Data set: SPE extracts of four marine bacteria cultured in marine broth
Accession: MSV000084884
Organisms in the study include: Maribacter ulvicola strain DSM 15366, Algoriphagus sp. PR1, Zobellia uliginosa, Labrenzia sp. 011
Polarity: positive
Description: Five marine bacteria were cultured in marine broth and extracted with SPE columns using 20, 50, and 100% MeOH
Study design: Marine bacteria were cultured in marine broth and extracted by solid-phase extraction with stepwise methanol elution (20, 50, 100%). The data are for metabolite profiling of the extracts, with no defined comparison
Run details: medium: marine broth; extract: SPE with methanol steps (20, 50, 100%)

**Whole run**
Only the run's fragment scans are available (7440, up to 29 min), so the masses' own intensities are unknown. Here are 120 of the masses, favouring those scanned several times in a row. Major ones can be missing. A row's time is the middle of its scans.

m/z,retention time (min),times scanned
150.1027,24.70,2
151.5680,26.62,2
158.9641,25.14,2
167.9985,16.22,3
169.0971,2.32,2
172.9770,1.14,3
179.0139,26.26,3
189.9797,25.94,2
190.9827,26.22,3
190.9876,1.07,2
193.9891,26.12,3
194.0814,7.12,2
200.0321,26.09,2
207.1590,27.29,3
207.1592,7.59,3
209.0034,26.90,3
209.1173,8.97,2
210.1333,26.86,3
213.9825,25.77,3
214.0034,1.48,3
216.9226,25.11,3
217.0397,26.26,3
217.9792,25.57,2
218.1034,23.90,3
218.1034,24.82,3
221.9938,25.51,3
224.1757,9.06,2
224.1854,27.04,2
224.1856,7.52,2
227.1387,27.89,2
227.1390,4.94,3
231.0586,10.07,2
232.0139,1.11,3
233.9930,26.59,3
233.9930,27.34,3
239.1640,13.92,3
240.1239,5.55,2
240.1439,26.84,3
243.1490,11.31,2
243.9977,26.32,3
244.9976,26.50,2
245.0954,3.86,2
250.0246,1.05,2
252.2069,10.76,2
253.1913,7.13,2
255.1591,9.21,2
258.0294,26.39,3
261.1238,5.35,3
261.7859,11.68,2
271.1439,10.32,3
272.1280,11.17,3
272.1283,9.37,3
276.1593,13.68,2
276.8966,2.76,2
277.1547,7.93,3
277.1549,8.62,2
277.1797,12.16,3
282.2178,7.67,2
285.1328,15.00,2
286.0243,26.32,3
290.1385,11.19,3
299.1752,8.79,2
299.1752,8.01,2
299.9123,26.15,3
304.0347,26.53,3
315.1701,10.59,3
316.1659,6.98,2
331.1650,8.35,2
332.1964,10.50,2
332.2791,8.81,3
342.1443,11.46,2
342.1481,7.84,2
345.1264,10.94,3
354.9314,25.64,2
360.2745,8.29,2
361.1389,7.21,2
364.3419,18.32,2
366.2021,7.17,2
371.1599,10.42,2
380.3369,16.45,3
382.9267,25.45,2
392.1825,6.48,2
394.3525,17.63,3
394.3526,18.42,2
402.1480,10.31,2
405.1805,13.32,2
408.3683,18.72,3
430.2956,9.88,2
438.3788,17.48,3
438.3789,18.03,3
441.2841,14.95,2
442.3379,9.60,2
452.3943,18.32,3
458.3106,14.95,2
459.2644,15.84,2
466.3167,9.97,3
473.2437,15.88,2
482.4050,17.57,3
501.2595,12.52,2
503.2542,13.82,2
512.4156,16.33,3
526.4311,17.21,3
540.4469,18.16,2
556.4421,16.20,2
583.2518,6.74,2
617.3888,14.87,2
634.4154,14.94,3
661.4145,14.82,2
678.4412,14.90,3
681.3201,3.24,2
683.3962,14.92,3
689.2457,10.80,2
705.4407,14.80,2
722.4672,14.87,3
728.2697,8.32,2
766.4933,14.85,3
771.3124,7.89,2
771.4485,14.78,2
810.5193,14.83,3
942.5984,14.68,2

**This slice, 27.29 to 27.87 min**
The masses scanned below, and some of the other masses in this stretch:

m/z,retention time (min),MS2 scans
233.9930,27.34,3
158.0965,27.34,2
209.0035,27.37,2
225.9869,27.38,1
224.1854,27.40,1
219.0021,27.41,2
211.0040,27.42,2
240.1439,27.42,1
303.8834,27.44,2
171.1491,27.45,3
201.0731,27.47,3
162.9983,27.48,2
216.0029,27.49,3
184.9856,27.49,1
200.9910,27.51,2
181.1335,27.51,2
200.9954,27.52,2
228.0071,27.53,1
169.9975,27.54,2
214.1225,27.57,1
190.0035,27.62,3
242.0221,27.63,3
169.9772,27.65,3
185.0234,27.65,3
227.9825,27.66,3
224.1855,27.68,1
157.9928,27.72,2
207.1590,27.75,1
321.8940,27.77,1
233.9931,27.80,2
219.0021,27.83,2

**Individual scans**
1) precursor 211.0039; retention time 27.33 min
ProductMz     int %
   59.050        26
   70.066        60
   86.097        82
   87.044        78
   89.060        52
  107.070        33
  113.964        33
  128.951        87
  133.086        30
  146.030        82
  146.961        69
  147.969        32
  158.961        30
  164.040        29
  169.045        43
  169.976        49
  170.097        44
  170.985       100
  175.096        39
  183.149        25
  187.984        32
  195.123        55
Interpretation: Low-mass fragments fit 59.050 C3H7O+.

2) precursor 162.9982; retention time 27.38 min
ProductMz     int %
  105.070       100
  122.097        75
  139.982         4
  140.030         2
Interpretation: No confident match or formula.

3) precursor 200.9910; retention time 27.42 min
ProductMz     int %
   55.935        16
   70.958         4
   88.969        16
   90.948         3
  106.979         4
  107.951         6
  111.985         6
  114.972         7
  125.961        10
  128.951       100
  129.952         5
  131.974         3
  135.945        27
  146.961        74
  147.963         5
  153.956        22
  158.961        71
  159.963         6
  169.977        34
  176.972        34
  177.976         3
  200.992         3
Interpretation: Likely inorganic or metal-containing ion. (p = 0.80)

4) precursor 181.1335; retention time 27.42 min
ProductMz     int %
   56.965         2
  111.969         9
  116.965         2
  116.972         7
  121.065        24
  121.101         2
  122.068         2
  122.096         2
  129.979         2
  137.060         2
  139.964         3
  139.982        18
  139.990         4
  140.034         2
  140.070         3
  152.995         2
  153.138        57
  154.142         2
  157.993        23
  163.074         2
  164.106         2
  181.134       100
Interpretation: The ion is C10H17N2O+. (p = 0.99).
Peak assignments:
121.065 C8H9O+ (loss of C2H8N2)
153.138 C9H17N2+ (loss of CO)
181.134 C10H17N2O+ precursor

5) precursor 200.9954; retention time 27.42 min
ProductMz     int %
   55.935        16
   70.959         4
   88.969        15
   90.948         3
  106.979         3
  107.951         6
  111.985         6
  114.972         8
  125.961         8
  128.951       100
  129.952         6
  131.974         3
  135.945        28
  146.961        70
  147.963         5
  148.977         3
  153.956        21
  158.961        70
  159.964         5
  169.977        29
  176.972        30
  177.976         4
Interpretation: Likely inorganic or metal-containing ion. (p = 0.80)

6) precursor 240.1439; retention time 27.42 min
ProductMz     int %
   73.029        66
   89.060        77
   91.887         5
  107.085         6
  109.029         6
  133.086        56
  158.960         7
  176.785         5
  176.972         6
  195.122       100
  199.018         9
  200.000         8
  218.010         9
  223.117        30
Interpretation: The ion is C9H22NO6+. (p = 1.00). Likely class: Carboxylic acids and derivatives.
Peak assignments:
73.029 C3H5O2+
89.060 C4H9O2+
107.085 C8H11+
109.029 C6H5O2+
133.086 C6H13O3+
195.122 C8H19O5+ (loss of CH3NO)
223.117 C9H19O6+ (loss of NH3)

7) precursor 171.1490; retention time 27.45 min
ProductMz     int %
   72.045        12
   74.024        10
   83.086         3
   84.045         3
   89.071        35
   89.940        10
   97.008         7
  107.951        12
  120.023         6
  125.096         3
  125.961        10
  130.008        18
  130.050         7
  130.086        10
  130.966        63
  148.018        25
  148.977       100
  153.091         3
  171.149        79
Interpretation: Ion formula probably C9H19N2O+. This spectrum alone may not be enough to confirm it. Much of the strong signal is not assigned to this ion.

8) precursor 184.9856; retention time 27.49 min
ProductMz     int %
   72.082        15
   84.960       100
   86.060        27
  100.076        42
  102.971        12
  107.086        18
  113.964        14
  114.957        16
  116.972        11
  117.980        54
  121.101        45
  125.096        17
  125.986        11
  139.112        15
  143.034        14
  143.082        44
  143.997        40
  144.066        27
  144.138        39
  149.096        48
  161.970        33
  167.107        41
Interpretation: Not annotated.

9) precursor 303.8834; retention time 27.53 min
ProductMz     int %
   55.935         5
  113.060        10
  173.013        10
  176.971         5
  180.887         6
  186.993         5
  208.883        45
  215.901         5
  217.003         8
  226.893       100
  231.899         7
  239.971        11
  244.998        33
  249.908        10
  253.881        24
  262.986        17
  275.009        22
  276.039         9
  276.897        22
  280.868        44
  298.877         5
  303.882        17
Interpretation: Likely inorganic or metal-containing ion. (p = 0.65)

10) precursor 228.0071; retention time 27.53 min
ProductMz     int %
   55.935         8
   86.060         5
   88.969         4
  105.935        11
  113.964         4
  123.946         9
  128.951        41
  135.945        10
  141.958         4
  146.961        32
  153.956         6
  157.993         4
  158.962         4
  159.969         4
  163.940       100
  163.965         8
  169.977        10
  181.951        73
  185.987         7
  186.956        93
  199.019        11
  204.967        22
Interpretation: Likely inorganic or metal-containing ion. (p = 0.80)

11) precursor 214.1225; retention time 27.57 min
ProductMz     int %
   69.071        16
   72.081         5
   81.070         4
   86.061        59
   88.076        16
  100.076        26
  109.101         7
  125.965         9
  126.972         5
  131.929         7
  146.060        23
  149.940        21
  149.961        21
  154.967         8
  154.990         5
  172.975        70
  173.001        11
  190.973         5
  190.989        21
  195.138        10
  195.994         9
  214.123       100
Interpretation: Ion formula probably C14H16NO+. This spectrum alone may not be enough to confirm it.

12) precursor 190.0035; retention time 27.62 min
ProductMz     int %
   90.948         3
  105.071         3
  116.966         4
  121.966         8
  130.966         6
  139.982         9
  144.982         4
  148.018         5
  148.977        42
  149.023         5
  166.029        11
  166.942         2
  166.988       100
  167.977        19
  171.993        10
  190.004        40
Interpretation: Likely inorganic or metal-containing ion. (p = 0.80)

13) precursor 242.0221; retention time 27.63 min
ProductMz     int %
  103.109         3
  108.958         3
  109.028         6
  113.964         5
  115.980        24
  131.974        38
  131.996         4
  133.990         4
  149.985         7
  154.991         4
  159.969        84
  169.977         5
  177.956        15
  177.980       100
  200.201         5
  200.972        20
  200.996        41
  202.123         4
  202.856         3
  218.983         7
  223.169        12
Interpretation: Likely inorganic or metal-containing ion. (p = 0.80)

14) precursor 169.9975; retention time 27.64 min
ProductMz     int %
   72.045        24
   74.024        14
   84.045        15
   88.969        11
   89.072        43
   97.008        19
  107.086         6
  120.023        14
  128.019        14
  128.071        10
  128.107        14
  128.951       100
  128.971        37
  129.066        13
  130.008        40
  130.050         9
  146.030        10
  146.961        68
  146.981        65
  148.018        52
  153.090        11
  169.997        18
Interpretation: No annotation.

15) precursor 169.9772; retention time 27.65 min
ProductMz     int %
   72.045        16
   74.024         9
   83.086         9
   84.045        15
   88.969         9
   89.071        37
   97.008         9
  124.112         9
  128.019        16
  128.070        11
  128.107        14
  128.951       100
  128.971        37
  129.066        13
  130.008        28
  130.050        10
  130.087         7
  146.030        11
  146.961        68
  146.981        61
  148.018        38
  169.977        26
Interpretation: Likely inorganic or metal-containing ion. This scan alone may not settle the call. (p = 0.78)

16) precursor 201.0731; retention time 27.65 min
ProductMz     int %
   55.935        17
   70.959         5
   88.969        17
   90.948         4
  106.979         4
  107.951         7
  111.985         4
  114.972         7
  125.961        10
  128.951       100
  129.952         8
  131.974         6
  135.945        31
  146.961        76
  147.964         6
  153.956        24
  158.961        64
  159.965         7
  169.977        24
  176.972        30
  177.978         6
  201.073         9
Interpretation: Likely inorganic or metal-containing ion. (p = 0.80)

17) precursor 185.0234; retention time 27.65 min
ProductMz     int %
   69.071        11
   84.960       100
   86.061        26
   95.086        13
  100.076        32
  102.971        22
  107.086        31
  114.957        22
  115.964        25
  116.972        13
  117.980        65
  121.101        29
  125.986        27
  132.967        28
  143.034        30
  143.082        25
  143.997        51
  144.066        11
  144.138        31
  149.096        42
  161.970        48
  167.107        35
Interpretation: Unknown.

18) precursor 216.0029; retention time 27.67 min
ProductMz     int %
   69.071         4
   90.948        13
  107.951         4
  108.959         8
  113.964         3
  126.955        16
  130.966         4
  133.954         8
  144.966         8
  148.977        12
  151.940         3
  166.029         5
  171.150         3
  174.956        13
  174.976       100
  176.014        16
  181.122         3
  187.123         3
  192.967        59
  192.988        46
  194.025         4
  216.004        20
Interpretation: Likely inorganic or metal-containing ion. (p = 0.80)

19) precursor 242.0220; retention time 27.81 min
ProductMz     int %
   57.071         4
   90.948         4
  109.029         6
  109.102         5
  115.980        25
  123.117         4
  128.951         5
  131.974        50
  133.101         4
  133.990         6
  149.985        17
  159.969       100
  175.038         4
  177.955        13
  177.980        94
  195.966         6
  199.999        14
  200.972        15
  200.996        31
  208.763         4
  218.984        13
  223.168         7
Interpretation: Likely inorganic or metal-containing ion. (p = 0.80)

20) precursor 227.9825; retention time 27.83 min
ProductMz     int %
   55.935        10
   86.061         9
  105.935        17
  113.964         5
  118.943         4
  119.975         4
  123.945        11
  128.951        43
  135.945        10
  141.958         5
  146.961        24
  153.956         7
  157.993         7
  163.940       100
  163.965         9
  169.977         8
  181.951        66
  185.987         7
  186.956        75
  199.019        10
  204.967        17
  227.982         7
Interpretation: Likely inorganic or metal-containing ion. (p = 0.80)

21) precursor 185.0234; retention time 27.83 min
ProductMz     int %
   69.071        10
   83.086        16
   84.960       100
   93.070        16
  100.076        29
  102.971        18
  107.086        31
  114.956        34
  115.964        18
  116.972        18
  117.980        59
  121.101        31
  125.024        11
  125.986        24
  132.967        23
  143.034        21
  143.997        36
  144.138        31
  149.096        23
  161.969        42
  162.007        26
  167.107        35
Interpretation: No confident match or formula.

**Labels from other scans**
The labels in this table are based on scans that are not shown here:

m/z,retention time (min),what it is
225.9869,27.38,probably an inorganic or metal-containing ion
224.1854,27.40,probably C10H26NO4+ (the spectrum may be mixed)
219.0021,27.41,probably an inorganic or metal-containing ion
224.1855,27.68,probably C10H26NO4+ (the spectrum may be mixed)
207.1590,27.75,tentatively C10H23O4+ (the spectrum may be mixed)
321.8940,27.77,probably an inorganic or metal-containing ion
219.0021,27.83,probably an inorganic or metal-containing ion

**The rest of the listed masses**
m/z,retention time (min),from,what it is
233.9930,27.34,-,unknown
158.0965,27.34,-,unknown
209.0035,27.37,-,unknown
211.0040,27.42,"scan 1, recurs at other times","unknown (perhaps background, or a peak's tail)"
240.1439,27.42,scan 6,C9H22NO6+
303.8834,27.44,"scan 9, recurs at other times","probably an inorganic or metal-containing ion (perhaps background, or a peak's tail)"
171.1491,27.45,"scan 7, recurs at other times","tentatively C9H19N2O+ (the spectrum may be mixed) (perhaps background, or a peak's tail)"
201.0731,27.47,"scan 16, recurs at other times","probably an inorganic or metal-containing ion (perhaps background, or a peak's tail)"
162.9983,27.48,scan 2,unknown
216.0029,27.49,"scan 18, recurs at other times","probably an inorganic or metal-containing ion (perhaps background, or a peak's tail)"
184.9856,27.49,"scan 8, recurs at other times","unknown (perhaps background, or a peak's tail)"
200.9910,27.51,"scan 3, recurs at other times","probably an inorganic or metal-containing ion (perhaps background, or a peak's tail)"
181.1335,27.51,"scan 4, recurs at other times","C10H17N2O+ (perhaps background, or a peak's tail)"
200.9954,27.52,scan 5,probably an inorganic or metal-containing ion
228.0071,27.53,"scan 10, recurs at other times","probably an inorganic or metal-containing ion (perhaps background, or a peak's tail)"
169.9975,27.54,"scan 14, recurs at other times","unknown (perhaps background, or a peak's tail)"
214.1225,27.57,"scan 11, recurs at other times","tentatively C14H16NO+ (perhaps background, or a peak's tail)"
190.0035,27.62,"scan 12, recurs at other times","probably an inorganic or metal-containing ion (perhaps background, or a peak's tail)"
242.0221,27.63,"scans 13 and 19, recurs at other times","probably an inorganic or metal-containing ion (perhaps background, or a peak's tail)"
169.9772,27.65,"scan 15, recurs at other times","probably an inorganic or metal-containing ion (perhaps background, or a peak's tail)"
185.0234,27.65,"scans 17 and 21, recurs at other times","unknown (perhaps background, or a peak's tail)"
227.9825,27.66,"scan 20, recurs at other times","probably an inorganic or metal-containing ion (perhaps background, or a peak's tail)"
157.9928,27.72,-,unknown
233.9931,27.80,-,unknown